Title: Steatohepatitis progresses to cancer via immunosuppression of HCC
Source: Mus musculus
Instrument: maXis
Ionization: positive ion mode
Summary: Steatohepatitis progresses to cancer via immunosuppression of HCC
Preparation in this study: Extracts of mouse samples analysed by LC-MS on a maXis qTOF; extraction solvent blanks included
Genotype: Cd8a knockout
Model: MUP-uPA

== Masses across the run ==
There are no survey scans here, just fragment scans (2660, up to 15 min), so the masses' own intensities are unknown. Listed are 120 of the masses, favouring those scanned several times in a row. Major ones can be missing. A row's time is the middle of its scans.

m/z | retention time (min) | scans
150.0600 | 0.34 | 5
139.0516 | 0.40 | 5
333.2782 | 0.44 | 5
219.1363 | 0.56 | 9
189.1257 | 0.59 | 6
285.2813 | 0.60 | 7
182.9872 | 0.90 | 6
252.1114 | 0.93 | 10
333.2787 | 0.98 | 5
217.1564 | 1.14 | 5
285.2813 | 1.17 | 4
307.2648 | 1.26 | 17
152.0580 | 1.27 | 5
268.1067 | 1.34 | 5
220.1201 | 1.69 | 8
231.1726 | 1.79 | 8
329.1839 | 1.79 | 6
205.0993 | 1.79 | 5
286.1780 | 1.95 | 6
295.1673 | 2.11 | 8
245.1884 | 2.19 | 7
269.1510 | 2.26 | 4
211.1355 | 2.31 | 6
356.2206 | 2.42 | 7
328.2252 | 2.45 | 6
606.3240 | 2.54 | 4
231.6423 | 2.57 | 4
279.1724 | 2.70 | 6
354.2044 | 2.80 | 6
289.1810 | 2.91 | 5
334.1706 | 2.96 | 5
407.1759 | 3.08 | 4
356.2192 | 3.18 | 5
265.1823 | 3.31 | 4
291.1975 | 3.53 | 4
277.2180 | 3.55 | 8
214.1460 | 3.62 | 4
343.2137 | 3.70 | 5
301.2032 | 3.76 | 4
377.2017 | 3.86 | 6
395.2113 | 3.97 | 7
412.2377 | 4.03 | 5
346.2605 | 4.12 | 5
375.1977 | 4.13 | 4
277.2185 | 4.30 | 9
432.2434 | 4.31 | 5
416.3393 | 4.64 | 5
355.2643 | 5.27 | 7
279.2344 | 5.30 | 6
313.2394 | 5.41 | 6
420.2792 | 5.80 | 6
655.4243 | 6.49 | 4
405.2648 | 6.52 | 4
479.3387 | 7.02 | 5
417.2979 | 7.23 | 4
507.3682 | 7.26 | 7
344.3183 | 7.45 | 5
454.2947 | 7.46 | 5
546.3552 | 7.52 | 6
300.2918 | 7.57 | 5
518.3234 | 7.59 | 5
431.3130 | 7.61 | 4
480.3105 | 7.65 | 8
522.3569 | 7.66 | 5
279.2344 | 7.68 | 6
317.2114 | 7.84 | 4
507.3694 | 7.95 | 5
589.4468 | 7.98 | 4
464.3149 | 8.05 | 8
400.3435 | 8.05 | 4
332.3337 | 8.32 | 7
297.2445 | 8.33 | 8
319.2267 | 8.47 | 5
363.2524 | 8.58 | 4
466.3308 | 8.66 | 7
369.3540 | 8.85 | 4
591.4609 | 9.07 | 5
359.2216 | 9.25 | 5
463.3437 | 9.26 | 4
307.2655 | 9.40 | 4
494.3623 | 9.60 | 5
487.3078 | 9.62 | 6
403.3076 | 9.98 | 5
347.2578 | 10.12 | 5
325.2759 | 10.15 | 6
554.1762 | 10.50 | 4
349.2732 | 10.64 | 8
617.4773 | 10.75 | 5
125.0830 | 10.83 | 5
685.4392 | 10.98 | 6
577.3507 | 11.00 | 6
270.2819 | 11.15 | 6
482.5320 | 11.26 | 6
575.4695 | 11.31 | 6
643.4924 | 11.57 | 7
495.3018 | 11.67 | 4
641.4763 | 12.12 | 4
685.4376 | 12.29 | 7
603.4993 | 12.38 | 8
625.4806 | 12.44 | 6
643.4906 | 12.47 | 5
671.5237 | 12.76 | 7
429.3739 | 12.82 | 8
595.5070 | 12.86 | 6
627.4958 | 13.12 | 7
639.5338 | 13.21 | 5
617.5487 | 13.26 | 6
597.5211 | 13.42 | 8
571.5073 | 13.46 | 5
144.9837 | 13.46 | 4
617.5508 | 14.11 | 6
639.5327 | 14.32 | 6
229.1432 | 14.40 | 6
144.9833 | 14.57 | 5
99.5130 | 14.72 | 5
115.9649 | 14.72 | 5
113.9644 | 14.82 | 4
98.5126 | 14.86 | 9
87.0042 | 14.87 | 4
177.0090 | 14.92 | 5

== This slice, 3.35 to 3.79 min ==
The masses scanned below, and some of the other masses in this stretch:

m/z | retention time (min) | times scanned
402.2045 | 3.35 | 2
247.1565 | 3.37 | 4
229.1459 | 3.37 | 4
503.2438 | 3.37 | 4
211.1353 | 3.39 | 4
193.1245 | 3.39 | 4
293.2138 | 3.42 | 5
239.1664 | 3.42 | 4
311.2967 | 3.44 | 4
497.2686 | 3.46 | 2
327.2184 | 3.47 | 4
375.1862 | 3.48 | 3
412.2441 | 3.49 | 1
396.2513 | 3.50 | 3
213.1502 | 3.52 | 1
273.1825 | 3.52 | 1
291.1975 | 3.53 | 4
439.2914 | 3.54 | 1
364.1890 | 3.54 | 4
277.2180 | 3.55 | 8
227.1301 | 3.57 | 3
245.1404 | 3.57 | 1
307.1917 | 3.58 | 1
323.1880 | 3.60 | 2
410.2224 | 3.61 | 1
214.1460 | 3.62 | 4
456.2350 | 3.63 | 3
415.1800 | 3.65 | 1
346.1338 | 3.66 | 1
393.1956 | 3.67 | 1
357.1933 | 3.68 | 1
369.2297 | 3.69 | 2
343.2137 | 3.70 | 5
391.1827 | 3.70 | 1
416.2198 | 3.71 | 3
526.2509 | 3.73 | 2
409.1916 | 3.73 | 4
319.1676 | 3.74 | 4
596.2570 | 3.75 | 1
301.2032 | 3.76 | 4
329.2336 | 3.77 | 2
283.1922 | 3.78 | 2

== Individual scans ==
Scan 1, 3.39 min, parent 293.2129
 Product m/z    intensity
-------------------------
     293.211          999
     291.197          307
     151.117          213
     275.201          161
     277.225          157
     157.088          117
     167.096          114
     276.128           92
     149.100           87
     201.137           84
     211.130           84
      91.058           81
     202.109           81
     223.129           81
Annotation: Losses from the precursor: H2O to 275.201.

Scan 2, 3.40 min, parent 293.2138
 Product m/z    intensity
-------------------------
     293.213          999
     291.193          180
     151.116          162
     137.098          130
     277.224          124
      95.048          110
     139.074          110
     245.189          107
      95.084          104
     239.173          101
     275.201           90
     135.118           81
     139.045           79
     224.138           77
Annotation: Losses from the precursor: H2O to 275.201. By mass alone: 135.118 C10H15+.

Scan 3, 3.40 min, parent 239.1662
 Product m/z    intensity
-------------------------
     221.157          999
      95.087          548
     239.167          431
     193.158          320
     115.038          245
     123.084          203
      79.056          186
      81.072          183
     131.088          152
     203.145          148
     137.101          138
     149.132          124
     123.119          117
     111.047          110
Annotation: Ion formula probably C14H23O3+.

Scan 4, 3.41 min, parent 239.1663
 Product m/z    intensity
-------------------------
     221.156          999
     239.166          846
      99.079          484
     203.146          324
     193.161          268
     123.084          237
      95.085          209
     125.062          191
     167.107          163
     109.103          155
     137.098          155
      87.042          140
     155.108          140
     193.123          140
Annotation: The ion is C14H23O3+. This scan alone may not settle the call.

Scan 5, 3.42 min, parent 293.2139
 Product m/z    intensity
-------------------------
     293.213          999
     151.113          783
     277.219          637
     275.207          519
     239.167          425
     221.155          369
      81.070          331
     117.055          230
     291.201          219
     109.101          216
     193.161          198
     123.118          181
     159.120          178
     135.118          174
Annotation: By mass alone: 135.118 C10H15+, 123.118 C9H15+, 109.101 C8H13+.

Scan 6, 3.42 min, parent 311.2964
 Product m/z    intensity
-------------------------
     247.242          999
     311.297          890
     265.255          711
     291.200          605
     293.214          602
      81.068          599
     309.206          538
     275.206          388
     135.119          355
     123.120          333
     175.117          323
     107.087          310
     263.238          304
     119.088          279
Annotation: Ion formula probably C20H39O2+. Much of the strong signal is not assigned to this ion.

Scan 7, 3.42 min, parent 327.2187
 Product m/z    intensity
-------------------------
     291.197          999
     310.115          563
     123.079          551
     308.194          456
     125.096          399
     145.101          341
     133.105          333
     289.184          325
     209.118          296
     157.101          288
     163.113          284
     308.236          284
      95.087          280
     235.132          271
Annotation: Losses from the precursor: 2 H2O to 291.197. By mass alone: 95.087 C7H11+.

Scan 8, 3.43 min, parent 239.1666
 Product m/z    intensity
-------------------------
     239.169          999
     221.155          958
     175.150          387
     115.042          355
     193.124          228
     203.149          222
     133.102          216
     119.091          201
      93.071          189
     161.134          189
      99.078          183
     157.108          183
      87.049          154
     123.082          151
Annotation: Losses from the precursor: H2O to 221.155, C2H6O to 193.124, CH2O2 + H2O to 175.150. By mass alone: 123.082 C8H11O+, 93.071 C7H9+.

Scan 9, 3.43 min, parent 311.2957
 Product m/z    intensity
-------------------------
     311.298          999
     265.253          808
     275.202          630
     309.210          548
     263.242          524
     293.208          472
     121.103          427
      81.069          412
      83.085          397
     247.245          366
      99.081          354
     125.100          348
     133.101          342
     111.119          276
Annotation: Ion C20H39O2+, likely [M+H]+ of C20H38O2; structure open. Much of the strong signal is not assigned to this ion.

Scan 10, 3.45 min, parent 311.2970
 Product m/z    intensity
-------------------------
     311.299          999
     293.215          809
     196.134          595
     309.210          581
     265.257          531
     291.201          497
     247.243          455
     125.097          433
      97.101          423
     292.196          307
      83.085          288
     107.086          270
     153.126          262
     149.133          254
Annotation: Losses from the precursor: C2H6O to 265.257. By mass alone: 125.097 C8H13O+, 107.086 C8H11+, 97.101 C7H13+, 83.085 C6H11+.

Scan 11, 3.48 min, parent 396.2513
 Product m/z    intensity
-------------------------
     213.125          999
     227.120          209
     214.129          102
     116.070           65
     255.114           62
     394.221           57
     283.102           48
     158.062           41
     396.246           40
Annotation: Ion C20H34N3O5+, likely [M+H]+ of C20H33N3O5; structure open. Likely class: Polypeptides. This scan alone may not settle the call.
Ranked candidates for C20H33N3O5 [M+H]+: 11% CCCC(=O)NC(C(=O)N1CCCC1C(=O)N1CCCC1C(=O)O)C(C)CC (in silico) | 89% something else
Assigned peaks: 116.070: C5H10NO2+ | 158.062: C10H8NO+ | 396.246: precursor

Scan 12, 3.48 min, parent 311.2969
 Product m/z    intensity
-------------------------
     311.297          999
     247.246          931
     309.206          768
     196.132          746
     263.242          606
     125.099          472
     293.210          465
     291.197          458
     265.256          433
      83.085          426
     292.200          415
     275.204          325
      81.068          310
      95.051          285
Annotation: Ion formula probably C20H39O2+. This scan alone may not settle the call. Much of the strong signal is not assigned to this ion.

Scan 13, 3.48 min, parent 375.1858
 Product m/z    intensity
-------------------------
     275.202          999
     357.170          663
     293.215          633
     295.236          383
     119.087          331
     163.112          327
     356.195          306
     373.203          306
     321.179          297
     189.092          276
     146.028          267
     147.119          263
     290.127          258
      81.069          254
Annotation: No confident match or formula.

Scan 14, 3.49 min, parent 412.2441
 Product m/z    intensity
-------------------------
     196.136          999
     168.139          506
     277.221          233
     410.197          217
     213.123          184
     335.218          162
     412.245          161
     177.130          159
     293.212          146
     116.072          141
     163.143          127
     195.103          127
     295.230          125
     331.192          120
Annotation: By mass alone: 116.072 C5H10NO2+.

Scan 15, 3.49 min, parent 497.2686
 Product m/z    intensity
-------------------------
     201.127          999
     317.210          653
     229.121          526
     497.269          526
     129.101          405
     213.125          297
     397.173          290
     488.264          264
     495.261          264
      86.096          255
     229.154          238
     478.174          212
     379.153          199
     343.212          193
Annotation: By mass alone: 86.096 C5H12N+. Commonly read as 86.096 (leucine or isoleucine immonium), though other structures fit.

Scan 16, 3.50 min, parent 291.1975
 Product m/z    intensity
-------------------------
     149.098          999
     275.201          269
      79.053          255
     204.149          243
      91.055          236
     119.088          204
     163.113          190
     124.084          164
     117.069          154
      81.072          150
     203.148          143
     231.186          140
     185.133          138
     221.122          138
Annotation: By mass alone: 91.055 C7H7+. Commonly read as 91.055 (benzyl or tropylium), though other structures fit. Candidate ion formulas, none certain: C15H31O3S+, score 0.12.

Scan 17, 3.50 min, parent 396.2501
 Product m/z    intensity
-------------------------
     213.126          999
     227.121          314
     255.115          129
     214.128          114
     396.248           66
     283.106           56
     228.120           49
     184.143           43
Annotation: Ion C20H34N3O5+, likely [M+H]+ of C20H33N3O5; structure open. This scan alone may not settle the call.
Assigned peaks: 184.143: C9H18N3O+ | 396.248: precursor

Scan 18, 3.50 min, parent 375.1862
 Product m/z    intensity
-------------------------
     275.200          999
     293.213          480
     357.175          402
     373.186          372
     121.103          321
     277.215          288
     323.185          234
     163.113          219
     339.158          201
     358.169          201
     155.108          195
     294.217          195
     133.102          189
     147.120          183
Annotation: Losses from the precursor: H2O to 357.175. By mass alone: 133.102 C10H13+.

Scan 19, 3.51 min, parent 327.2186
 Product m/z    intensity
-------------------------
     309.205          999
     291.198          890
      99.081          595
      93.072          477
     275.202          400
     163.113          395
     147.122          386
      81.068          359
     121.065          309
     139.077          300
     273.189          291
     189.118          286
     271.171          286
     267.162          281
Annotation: Ion formula probably C18H31O5+.

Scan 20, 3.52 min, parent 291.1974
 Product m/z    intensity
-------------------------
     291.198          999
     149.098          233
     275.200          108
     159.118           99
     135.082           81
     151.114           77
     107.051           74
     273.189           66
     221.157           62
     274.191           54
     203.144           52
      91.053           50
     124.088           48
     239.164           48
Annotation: Ion formula probably C18H27O3+. This scan alone may not settle the call.

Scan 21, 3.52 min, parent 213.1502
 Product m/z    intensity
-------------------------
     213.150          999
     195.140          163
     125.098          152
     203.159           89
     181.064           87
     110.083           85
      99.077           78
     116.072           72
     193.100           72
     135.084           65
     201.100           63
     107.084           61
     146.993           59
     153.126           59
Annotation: Ion formula probably C12H21O3+.

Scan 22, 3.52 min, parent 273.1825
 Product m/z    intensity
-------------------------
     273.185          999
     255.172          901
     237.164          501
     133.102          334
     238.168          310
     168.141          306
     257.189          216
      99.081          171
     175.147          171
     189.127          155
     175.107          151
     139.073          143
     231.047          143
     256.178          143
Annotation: Losses from the precursor: H2O to 255.172.

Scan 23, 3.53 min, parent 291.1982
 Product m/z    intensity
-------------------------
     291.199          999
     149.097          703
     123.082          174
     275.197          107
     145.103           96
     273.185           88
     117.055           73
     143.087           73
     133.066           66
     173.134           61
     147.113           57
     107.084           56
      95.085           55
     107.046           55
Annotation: Candidate ion formulas, none certain: C18H27O3+, score 0.62; C15H31O3S+, score 0.38. If C18H27O3+: fragments: 273.185 C18H25O2+, 173.134 C13H17+, 149.097 C10H13O+, 143.087 C11H11+, 123.082 C8H11O+, 117.055 C5H9O3+, 95.085 C7H11+.

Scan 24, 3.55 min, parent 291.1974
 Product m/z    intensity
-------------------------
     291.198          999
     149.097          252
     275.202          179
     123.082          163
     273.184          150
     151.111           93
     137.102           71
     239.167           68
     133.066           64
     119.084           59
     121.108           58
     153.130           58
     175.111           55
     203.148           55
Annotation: Ion formula probably C18H27O3+.

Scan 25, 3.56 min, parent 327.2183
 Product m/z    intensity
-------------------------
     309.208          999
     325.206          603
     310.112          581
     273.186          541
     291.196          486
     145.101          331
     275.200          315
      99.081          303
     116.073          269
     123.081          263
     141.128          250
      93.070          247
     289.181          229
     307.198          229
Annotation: Ion formula probably C18H31O5+. This spectrum alone may not be enough to confirm it.

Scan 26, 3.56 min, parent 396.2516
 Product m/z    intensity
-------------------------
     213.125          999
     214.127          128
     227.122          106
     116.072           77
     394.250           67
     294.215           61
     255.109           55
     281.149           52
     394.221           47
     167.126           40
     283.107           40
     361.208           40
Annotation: Ion C20H34N3O5+, likely [M+H]+ of C20H33N3O5; structure open. Likely class: Polypeptides. This scan alone may not settle the call.
Ranked candidates for C20H33N3O5 [M+H]+: 13% CCCC(=O)NC(C(=O)N1CCCC1C(=O)N1CCCC1C(=O)O)C(C)CC (in silico) | 87% something else
Assigned peaks: 116.072: C5H10NO2+ | 281.149: C14H21N2O4+ | 294.215: C16H28N3O2+ | 361.208: C20H29N2O4+ (loss of H2O + NH3)

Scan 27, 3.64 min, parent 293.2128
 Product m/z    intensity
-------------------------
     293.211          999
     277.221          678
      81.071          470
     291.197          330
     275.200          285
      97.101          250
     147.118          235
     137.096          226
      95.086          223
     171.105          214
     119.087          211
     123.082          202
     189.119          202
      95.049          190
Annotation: Losses from the precursor: H2O to 275.200. By mass alone: 97.101 C7H13+, 95.086 C7H11+, 81.071 C6H9+.

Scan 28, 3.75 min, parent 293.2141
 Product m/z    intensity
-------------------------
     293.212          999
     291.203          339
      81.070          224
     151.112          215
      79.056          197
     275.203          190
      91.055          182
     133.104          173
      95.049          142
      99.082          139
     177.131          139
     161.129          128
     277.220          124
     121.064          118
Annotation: Ion formula probably C18H29O3+. May be an in-source fragment.

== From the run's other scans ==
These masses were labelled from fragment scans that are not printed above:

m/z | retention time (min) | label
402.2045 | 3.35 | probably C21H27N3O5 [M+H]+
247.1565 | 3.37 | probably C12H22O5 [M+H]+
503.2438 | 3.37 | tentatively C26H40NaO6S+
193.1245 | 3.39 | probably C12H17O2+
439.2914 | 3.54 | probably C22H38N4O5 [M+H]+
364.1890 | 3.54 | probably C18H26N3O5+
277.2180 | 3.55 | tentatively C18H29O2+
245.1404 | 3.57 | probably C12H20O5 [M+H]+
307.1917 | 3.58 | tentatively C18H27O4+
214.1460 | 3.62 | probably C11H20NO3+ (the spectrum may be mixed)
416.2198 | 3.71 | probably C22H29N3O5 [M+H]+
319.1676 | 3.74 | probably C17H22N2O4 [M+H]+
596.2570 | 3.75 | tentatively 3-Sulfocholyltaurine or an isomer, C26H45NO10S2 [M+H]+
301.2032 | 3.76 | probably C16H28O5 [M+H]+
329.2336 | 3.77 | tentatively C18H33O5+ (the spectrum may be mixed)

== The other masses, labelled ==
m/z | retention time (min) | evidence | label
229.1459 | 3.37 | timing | probably [M+H-H2O]+ of the molecule that gives 247.1565 (C12H22O5)
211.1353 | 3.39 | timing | probably [M+H-2H2O]+ of the molecule that gives 247.1565 (C12H22O5)
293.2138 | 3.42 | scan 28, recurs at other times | tentatively C18H29O3+ (perhaps background, or a peak's tail)
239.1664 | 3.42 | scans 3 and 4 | tentatively C14H23O3+
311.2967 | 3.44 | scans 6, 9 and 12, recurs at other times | probably C20H38O2 [M+H]+ (the spectrum may be mixed) (perhaps background, or a peak's tail)
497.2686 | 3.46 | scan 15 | unlabelled
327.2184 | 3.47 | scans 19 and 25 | tentatively C18H31O5+
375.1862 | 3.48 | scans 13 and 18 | unlabelled
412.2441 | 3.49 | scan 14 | unlabelled
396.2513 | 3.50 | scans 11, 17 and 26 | probably C20H33N3O5 [M+H]+
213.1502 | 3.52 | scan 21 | tentatively C12H21O3+
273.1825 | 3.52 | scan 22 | unlabelled
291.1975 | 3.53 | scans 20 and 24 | tentatively C18H27O3+
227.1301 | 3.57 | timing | probably [M+H-H2O]+ of the molecule that gives 245.1404 (C12H20O5)
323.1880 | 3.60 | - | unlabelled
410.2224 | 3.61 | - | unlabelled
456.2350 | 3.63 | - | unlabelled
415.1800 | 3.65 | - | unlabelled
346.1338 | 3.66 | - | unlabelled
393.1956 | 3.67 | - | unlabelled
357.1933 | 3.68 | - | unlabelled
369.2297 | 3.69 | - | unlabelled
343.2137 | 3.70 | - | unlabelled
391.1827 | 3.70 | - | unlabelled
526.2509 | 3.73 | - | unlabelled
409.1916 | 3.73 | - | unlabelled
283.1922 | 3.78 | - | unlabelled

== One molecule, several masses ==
- At 3.37 min, 3 masses probably come from one molecule, C12H22O5: 247.1565 [M+H]+, 229.1459 [M+H-H2O]+ and 211.1353 [M+H-2H2O]+.
- At 3.57 min, 2 masses probably come from one molecule, C12H20O5: 245.1404 [M+H]+ and 227.1301 [M+H-H2O]+.